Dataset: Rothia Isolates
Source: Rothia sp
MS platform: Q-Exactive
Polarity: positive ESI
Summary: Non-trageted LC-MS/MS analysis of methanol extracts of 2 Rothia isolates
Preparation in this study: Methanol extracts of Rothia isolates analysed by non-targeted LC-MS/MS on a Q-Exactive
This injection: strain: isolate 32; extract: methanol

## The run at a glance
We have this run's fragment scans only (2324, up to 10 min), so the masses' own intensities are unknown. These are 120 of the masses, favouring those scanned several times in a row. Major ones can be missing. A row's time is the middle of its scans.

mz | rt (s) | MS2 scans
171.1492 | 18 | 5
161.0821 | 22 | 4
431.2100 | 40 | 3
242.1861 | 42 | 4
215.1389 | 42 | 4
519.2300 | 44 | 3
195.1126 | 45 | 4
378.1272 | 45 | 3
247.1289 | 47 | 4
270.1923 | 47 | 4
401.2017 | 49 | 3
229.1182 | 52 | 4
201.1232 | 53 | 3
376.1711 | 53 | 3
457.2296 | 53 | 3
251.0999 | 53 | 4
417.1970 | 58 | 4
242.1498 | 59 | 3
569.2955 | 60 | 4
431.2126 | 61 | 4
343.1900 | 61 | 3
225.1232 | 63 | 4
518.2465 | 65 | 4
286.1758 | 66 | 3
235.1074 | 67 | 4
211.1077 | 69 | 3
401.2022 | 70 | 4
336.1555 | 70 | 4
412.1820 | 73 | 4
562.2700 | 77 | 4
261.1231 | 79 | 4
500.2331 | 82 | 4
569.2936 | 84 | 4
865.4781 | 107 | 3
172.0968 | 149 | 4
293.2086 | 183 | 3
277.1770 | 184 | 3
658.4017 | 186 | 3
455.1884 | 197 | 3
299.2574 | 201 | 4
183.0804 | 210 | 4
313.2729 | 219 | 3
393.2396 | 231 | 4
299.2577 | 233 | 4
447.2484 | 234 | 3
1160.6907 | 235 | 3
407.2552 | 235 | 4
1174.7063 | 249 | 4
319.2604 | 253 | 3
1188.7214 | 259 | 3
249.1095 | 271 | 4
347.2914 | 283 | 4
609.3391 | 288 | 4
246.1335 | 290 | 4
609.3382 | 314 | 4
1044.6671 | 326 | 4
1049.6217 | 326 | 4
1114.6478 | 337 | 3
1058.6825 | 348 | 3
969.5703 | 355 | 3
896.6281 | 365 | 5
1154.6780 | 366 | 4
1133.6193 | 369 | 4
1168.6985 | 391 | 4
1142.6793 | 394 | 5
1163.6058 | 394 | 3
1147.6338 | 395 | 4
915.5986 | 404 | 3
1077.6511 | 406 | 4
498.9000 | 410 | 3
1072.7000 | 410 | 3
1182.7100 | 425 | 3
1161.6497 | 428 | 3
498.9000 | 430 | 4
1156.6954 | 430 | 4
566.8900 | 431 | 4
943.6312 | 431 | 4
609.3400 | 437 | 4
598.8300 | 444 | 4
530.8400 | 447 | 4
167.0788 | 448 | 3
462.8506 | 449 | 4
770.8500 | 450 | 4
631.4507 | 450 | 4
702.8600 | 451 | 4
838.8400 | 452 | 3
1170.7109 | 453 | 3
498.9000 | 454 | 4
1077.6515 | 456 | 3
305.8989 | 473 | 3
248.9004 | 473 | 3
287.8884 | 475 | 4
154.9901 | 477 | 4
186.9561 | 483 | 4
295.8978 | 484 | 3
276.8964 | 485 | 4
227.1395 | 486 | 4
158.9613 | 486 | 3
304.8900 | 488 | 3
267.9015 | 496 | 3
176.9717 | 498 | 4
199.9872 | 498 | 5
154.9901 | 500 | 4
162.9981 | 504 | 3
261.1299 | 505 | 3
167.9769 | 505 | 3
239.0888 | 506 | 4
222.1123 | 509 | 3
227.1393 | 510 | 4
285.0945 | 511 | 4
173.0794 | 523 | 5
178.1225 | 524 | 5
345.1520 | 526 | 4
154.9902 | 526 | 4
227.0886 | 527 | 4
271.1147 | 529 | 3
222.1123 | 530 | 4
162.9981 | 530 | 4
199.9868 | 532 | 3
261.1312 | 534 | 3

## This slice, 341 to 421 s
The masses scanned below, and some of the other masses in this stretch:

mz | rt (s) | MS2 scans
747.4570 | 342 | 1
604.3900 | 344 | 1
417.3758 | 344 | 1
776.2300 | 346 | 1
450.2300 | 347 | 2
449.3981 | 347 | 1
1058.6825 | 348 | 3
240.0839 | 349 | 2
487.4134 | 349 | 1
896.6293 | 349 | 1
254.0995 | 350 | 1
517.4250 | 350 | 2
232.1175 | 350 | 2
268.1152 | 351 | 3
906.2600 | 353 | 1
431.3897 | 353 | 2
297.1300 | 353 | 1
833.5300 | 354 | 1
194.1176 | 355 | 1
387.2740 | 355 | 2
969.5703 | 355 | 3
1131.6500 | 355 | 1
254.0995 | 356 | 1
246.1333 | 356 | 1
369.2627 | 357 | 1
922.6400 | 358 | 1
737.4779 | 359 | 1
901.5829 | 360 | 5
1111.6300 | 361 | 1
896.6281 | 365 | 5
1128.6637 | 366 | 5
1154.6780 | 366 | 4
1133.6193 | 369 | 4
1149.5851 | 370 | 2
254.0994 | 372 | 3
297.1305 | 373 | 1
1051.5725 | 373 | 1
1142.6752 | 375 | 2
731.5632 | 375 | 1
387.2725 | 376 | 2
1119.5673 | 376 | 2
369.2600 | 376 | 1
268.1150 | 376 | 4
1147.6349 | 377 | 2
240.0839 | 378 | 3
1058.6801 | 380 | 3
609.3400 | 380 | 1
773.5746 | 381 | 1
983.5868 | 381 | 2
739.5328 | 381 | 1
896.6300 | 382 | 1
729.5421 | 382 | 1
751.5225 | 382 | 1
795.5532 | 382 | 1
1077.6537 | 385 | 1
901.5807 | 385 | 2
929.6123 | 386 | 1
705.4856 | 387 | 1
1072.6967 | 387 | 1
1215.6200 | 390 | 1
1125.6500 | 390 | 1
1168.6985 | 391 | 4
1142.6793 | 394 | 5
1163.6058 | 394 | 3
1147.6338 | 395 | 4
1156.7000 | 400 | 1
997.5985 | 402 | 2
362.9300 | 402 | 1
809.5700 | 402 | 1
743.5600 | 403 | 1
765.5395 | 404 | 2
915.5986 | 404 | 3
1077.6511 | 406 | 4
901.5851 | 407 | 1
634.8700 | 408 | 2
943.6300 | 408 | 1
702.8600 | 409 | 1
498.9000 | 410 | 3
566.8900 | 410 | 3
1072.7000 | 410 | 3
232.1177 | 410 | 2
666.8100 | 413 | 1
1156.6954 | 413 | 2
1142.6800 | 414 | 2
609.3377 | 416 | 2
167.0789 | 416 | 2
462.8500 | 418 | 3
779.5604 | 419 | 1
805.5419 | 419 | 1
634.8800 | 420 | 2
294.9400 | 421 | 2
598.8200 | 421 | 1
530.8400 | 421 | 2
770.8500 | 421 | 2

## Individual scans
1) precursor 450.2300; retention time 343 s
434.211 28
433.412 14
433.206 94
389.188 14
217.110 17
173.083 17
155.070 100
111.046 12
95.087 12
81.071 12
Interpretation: Fragments with one fitting formula: 155.070 C8H11O3+. Ranked ion formulas (unconfirmed): C23H34FN3O3P+ 0.97. Top candidate: [M+H]+ of C23H33FN3O3P.

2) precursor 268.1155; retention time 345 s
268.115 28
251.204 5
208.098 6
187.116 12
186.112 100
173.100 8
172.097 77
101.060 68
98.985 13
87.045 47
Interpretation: Ion C11H19NNaO5+, likely [M+Na]+ of C11H19NO5; structure open. Class: Carboxylic acids and derivatives. Another ion of the same compound would help confirm this.

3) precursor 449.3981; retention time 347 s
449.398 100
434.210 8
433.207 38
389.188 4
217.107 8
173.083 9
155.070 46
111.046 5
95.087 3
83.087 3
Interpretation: Fragments: 155.070 C8H11O3+, 83.087 C6H11+. Ion formula probably C29H53O3+.

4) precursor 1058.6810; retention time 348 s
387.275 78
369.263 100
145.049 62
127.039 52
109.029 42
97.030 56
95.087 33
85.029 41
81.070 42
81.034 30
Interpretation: Fragments with one fitting formula: 145.049 C6H9O4+, 127.039 C6H7O3+, 109.029 C6H5O2+, 85.029 C4H5O2+, 81.070 C6H9+.

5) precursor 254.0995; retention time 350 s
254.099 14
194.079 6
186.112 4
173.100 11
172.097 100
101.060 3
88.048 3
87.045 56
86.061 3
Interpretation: Fragment formulas: 194.079 C8H13NNaO3+, 172.097 C8H14NO3+, 87.045 C4H7O2+. Tentatively 2-[acetyl(2-acetyloxyethyl)amino]ethyl acetate, CC(=O)OCCN(CCOC(C)=O)C(C)=O (C10H17NO5, [M+Na]+). Class: Carboxylic acids and derivatives.
Candidates for C10H17NO5 [M+Na]+, with the chance of each: 2-[acetyl(2-acetyloxyethyl)amino]ethyl acetate, CC(=O)OCCN(CCOC(C)=O)C(C)=O 0.65; something else 0.35

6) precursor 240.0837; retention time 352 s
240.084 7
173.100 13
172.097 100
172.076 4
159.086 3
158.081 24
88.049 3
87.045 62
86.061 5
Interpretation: Ion C9H15NNaO5+, likely [M+Na]+ of C9H15NO5; structure open. Class: Carboxylic acids and derivatives. Another ion of the same compound would help confirm this.

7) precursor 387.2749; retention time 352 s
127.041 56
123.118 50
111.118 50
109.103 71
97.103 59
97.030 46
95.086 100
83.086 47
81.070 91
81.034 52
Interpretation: Fragments with one fitting formula: 95.086 C7H11+, 83.086 C6H11+, 81.070 C6H9+, 81.034 C5H5O+.

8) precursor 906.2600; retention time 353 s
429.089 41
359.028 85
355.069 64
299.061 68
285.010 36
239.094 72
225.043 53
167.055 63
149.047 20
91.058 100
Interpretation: Reads as siloxane background ion.

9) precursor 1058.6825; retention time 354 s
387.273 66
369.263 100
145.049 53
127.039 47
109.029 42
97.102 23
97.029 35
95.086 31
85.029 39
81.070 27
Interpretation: Fragments with one fitting formula: 145.049 C6H9O4+, 127.039 C6H7O3+, 109.029 C6H5O2+, 97.029 C5H5O2+, 85.029 C4H5O2+.

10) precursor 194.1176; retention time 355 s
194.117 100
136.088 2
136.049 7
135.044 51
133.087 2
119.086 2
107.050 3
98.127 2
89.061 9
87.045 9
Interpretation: Assigned ions: 135.044 C8H7O2+, 107.050 C7H7O+. The ion is C11H16NO2+.

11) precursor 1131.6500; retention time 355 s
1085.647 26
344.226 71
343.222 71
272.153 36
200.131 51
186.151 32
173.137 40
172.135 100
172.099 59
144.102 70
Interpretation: Losses from the precursor: CH2O2 to 1085.647. Fragments with one fitting formula: 144.102 C7H14NO2+.

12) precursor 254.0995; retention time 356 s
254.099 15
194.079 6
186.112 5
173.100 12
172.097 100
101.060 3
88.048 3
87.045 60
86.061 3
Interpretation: Assigned ions: 194.079 C8H13NNaO3+, 172.097 C8H14NO3+, 87.045 C4H7O2+. Tentatively 2-[acetyl(2-acetyloxyethyl)amino]ethyl acetate, CC(=O)OCCN(CCOC(C)=O)C(C)=O (C10H17NO5, [M+Na]+). Class: Carboxylic acids and derivatives.
Candidates for C10H17NO5 [M+Na]+, with the chance of each: 2-[acetyl(2-acetyloxyethyl)amino]ethyl acetate, CC(=O)OCCN(CCOC(C)=O)C(C)=O 0.65; something else 0.35

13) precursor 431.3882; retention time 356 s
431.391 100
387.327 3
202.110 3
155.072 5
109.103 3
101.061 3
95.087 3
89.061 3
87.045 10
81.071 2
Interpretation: Ion formula probably C29H51O2+.

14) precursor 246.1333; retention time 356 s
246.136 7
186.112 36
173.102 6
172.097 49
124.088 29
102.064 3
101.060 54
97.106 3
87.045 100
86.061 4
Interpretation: Peaks explained: 186.112 C9H16NO3+, 172.097 C8H14NO3+, 101.060 C5H9O2+, 87.045 C4H7O2+. Ion C11H20NO5+, likely [M+H]+ of C11H19NO5; structure open. Class: Carboxylic acids and derivatives.
Candidates for C11H19NO5 [M+H]+, with the chance of each: CCC(=O)OCCN(CCOC(C)=O)C(C)=O (in silico) 0.14; CCC(=O)N(CCOC(C)=O)CCOC(C)=O (in silico) 0.05; something else 0.81

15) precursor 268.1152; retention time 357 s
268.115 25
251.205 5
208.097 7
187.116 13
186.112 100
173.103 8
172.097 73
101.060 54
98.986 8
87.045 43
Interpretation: Ion C11H19NNaO5+, likely [M+Na]+ of C11H19NO5; structure open. Class: Carboxylic acids and derivatives. Another ion of the same compound would help confirm this.

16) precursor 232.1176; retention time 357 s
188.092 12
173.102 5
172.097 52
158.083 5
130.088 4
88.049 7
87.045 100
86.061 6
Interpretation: Fragment formulas: 188.092 C8H14NO4+, 172.097 C8H14NO3+, 87.045 C4H7O2+. Ion C10H18NO5+, likely [M+H]+ of C10H17NO5; structure open. Class: Carboxylic acids and derivatives.
Candidates for C10H17NO5 [M+H]+, with the chance of each: 2-[acetyl(2-acetyloxyethyl)amino]ethyl acetate, CC(=O)OCCN(CCOC(C)=O)C(C)=O 0.32; something else 0.68

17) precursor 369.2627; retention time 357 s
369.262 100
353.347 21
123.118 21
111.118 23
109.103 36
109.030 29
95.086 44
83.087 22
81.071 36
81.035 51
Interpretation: Ion formula probably C21H37O5+. Another ion of the same compound would help confirm this.

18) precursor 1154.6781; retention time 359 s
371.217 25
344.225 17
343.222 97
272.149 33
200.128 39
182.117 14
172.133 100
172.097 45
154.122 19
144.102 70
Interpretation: Assigned ions: 343.222 C17H31N2O5+, 172.133 C9H18NO2+. Ion C56H96N7O18+, likely [M+NH4]+ of C56H92N6O18; structure open.

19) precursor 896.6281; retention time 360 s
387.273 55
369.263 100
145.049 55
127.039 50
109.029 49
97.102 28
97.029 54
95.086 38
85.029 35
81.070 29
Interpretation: Peaks explained: 369.263 C21H37O5+, 145.049 C6H9O4+. Ion C46H90NO15+, likely [M+NH4]+ of C46H86O15; structure open.

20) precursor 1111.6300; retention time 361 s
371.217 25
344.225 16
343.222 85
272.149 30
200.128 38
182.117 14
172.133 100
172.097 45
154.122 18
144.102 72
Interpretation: Fragments with one fitting formula: 172.133 C9H18NO2+, 172.097 C8H14NO3+, 154.122 C9H16NO+, 144.102 C7H14NO2+.

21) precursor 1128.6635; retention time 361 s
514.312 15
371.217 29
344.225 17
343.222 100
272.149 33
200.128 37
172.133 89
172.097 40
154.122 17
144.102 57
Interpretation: Fragment formulas: 343.222 C17H31N2O5+, 172.133 C9H18NO2+, 144.102 C7H14NO2+. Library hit: valinomycin; C54H90N6O18; [M+NH4]+; CC1OC(=O)C(C(C)C)NC(=O)C(C(C)C)OC(=O)C(C(C)C)NC(=O)C(C)OC(=O)C(C(C)C)NC(=O)C(C(C)C)OC(=O)C(C(C)C)NC(=O)C(C)OC(=O)C(C(C)C)NC(=O)C(C(C)C)OC(=O)C(C(C)C)NC1=O. Isomers are not excluded. (Peptidomimetics)

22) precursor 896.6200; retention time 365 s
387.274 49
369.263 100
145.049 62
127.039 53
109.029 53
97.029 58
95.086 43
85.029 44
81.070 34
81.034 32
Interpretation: Fragments with one fitting formula: 145.049 C6H9O4+, 127.039 C6H7O3+, 109.029 C6H5O2+, 97.029 C5H5O2+, 85.029 C4H5O2+.

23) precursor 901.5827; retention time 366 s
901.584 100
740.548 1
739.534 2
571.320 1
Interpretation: Comes out with scan 19, and the two masses fit one molecule, C46H86O15, as [M+NH4]+ there and [M+Na]+ here. So this ion is probably C46H86NaO15+.

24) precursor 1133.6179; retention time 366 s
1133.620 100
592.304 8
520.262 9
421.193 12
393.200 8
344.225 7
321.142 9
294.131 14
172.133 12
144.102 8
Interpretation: Assigned product ions: 321.142 C14H22N2NaO5+, 294.131 C13H21NNaO5+, 172.133 C9H18NO2+, 144.102 C7H14NO2+. Ion C54H90N6NaO18+, likely [M+Na]+ of C54H90N6O18; structure open.
Candidates for C54H90N6O18 [M+Na]+, with the chance of each: valinomycin, CC1OC(=O)C(C(C)C)N=C(O)C(C(C)C)OC(=O)C(C(C)C)N=C(O)C(C)OC(=O)C(C(C)C)N=C(O)C(C(C)C)OC(=O)C(C(C)C)N=C(O)C(C)OC(=O)C(C(C)C)N=C(O)C(C(C)C)OC(=O)C(C(C)C)N=C1O 0.11; CC1OC(=O)C(C(C)C)NC(=O)C(C(C)C)NC(=O)C(C(C)C)OC(=O)C(C)OC(=O)C(C(C)C)NC(=O)C(C(C)C)OC(=O)C(C(C)C)NC(=O)C(C)OC(=O)C(C(C)C)NC(=O)C(C(C)C)OC(=O)C(C(C)C)NC1=O 0.04; CC1NC(=O)C(C(C)C)OC(=O)C(C(C)C)NC(=O)C(C(C)C)OC(=O)C(C)NC(=O)C(C(C)C)OC(=O)C(C(C)C)NC(=O)C(C(C)C)OC(=O)C(C)NC(=O)C(C(C)C)OC(=O)C(C(C)C)NC(=O)C(C(C)C)OC1=O (in silico) 0.03; something else 0.82

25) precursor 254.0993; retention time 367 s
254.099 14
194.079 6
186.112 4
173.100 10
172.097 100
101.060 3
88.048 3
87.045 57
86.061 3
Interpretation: Assigned product ions: 194.079 C8H13NNaO3+, 186.112 C9H16NO3+, 172.097 C8H14NO3+, 87.045 C4H7O2+. Tentatively 2-[acetyl(2-acetyloxyethyl)amino]ethyl acetate, CC(=O)OCCN(CCOC(C)=O)C(C)=O (C10H17NO5, [M+Na]+). Class: Carboxylic acids and derivatives.
Candidates for C10H17NO5 [M+Na]+, with the chance of each: 2-[acetyl(2-acetyloxyethyl)amino]ethyl acetate, CC(=O)OCCN(CCOC(C)=O)C(C)=O 0.65; something else 0.35

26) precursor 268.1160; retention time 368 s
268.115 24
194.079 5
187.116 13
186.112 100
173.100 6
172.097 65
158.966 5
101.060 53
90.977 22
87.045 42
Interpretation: Fragments with one fitting formula: 172.097 C8H14NO3+, 101.060 C5H9O2+, 87.045 C4H7O2+.

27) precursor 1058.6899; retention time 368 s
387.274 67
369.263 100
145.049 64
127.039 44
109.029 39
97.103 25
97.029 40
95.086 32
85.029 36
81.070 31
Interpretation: Fragments with one fitting formula: 145.049 C6H9O4+, 127.039 C6H7O3+, 109.029 C6H5O2+, 97.029 C5H5O2+, 85.029 C4H5O2+.

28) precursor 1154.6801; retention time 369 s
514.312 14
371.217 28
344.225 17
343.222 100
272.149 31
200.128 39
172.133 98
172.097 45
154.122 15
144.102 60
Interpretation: Ion C56H96N7O18+, likely [M+NH4]+ of C56H92N6O18; structure open.

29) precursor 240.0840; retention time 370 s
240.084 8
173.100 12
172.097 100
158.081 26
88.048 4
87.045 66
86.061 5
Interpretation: Fragments with one fitting formula: 172.097 C8H14NO3+, 158.081 C7H12NO3+, 87.045 C4H7O2+. Ranked ion formulas (unconfirmed): C9H15NNaO5+ 0.21.

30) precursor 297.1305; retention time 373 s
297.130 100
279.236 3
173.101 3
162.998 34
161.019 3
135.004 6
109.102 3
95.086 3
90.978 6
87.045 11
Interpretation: Ion formula probably C13H22NaO6+. The call may need more than this one scan.

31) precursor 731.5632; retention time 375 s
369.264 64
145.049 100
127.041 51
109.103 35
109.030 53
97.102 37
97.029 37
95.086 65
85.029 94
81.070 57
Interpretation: Assigned ions: 145.049 C6H9O4+, 95.086 C7H11+, 85.029 C4H5O2+. Ion formula probably C41H79O10+.

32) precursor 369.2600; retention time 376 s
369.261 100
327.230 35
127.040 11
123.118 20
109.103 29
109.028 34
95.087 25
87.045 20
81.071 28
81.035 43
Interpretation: Ion formula probably C19H38NaO5+. May be an in-source fragment.

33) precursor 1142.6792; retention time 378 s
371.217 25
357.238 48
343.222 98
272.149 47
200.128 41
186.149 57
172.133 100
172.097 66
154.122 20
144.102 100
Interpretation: Assigned product ions: 343.222 C17H31N2O5+, 172.133 C9H18NO2+, 172.097 C8H14NO3+, 144.102 C7H14NO2+. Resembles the [M+NH4]+ spectrum of valinomycin (CC1OC(=O)C(C(C)C)NC(=O)C(C(C)C)OC(=O)C(C(C)C)NC(=O)C(C)OC(=O)C(C(C)C)NC(=O)C(C(C)C)OC(=O)C(C(C)C)NC(=O)C(C)OC(=O)C(C(C)C)NC(=O)C(C(C)C)OC(=O)C(C(C)C)NC1=O, m/z 1128.6650); the precursor differs by +CH2. So [M+NH4]+ of C55H92N6O18. The formula is firmer than the structure.

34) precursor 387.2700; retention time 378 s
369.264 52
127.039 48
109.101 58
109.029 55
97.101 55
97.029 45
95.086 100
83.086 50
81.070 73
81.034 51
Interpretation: Fragments with one fitting formula: 109.101 C8H13+, 109.029 C6H5O2+, 97.101 C7H13+, 95.086 C7H11+, 81.070 C6H9+.

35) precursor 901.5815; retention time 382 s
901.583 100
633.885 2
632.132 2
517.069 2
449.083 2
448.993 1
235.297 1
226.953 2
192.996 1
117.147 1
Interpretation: Ion formula probably C46H86NaO15+. Another ion of the same compound would help confirm this.

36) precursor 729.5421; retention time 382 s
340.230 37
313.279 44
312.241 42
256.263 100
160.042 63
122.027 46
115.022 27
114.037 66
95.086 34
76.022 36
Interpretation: Fragments with one fitting formula: 95.086 C7H11+.

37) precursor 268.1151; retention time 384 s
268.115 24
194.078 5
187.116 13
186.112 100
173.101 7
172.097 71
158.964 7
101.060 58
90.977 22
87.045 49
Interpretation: Ion C11H19NNaO5+, likely [M+Na]+ of C11H19NO5; structure open. Class: Carboxylic acids and derivatives. Another ion of the same compound would help confirm this.

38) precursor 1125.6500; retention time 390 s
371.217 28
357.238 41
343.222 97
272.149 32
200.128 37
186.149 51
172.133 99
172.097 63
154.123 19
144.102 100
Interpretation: Fragments: 343.222 C17H31N2O5+, 172.133 C9H18NO2+, 144.102 C7H14NO2+. Ion formula probably C55H93N6O18+. Class: Peptidomimetics.

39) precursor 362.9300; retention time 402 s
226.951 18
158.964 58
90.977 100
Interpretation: Reads as salt cluster ion.

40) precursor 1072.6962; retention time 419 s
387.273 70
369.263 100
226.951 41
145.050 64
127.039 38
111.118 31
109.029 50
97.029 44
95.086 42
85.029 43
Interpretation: Fragments with one fitting formula: 145.050 C6H9O4+, 109.029 C6H5O2+, 97.029 C5H5O2+, 95.086 C7H11+, 85.029 C4H5O2+.

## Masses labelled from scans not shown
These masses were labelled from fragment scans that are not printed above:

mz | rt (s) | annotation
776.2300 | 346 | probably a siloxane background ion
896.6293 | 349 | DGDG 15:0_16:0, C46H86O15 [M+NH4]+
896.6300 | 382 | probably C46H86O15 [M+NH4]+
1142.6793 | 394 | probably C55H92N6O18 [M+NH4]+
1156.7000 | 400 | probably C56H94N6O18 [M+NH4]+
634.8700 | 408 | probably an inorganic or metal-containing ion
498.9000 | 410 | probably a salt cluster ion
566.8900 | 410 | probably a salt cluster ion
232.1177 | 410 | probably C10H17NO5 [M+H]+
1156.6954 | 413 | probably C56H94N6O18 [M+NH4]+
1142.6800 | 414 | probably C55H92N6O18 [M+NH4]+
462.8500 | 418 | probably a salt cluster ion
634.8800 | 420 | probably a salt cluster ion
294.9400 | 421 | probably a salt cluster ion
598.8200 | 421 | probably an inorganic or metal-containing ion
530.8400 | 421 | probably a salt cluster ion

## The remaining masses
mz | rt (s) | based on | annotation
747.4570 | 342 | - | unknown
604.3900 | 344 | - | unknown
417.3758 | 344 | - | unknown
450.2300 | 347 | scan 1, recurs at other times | unknown (perhaps background, or a peak's tail)
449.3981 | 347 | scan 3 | tentatively C29H53O3+
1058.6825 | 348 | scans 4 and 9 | unknown
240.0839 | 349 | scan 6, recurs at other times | probably C9H15NO5 [M+Na]+ (perhaps background, or a peak's tail)
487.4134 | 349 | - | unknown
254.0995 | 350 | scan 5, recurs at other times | tentatively 2-[acetyl(2-acetyloxyethyl)amino]ethyl acetate, C10H17NO5 [M+Na]+, usually a lab contaminant (perhaps background, or a peak's tail)
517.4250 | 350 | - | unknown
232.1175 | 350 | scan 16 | probably C10H17NO5 [M+H]+
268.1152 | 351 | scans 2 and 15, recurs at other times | probably C11H19NO5 [M+Na]+ (perhaps background, or a peak's tail)
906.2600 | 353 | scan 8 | probably a siloxane background ion
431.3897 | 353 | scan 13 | tentatively C29H51O2+
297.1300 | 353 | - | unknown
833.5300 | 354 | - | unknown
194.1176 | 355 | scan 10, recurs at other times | C11H16NO2+ (perhaps background, or a peak's tail)
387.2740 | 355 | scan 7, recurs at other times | unknown (perhaps background, or a peak's tail)
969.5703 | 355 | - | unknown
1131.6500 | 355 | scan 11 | unknown
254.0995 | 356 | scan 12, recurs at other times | tentatively 2-[acetyl(2-acetyloxyethyl)amino]ethyl acetate, C10H17NO5 [M+Na]+, usually a lab contaminant (perhaps background, or a peak's tail)
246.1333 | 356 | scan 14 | probably C11H19NO5 [M+H]+
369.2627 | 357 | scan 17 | tentatively C21H37O5+
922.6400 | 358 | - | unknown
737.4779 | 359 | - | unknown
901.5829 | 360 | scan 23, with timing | probably [M+Na]+ of the molecule that gives 896.6281 (C46H86O15)
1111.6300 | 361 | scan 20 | unknown
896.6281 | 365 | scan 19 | probably C46H86O15 [M+NH4]+
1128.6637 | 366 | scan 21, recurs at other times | putatively valinomycin, C54H90N6O18 [M+NH4]+ (perhaps background, or a peak's tail)
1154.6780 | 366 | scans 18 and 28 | probably C56H92N6O18 [M+NH4]+
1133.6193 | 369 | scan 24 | probably C54H90N6O18 [M+Na]+
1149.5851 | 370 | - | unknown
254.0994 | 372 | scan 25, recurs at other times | tentatively 2-[acetyl(2-acetyloxyethyl)amino]ethyl acetate, C10H17NO5 [M+Na]+, usually a lab contaminant (perhaps background, or a peak's tail)
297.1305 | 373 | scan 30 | tentatively C13H22NaO6+
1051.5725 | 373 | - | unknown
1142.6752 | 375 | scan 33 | probably C55H92N6O18 [M+NH4]+
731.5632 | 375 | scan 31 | tentatively C41H79O10+
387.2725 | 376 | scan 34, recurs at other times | unknown (perhaps background, or a peak's tail)
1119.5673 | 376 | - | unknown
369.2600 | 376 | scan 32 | tentatively C19H38NaO5+
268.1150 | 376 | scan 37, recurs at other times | probably C11H19NO5 [M+Na]+ (perhaps background, or a peak's tail)
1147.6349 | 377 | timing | probably [M+Na]+ of the molecule that gives 1142.6752 (C55H92N6O18)
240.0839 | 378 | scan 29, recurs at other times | unknown (perhaps background, or a peak's tail)
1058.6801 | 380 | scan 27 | unknown
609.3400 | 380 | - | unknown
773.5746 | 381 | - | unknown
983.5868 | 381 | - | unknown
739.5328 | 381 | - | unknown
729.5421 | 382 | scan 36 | unknown
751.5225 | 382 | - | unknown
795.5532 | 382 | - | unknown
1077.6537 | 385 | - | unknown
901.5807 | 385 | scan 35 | tentatively C46H86NaO15+
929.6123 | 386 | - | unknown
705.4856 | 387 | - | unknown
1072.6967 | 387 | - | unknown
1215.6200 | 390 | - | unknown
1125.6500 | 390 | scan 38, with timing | probably [M+H]+ of the molecule that gives 1142.6793 (C55H92N6O18)
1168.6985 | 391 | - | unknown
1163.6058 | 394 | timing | probably [M+K]+ of the molecule that gives 1142.6793 (C55H92N6O18)
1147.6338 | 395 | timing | probably [M+Na]+ of the molecule that gives 1142.6793 (C55H92N6O18)
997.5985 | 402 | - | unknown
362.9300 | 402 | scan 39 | probably a salt cluster ion
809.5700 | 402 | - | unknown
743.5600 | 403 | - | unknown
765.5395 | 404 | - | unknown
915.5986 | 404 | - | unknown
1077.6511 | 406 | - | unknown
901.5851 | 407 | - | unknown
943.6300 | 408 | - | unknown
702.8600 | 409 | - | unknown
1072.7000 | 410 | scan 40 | unknown
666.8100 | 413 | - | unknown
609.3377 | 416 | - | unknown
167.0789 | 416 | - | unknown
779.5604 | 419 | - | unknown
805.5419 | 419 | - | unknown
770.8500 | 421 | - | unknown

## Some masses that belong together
- At 365 s, 2 masses probably come from one molecule, C46H86O15: 896.6281 [M+NH4]+ and 901.5829 [M+Na]+.
- At 375 s, 2 masses probably come from one molecule, C55H92N6O18: 1142.6752 [M+NH4]+ and 1147.6349 [M+Na]+.
- At 394 s, 4 masses probably come from one molecule, C55H92N6O18: 1142.6793 [M+NH4]+, 1125.6500 [M+H]+, 1147.6338 [M+Na]+ and 1163.6058 [M+K]+.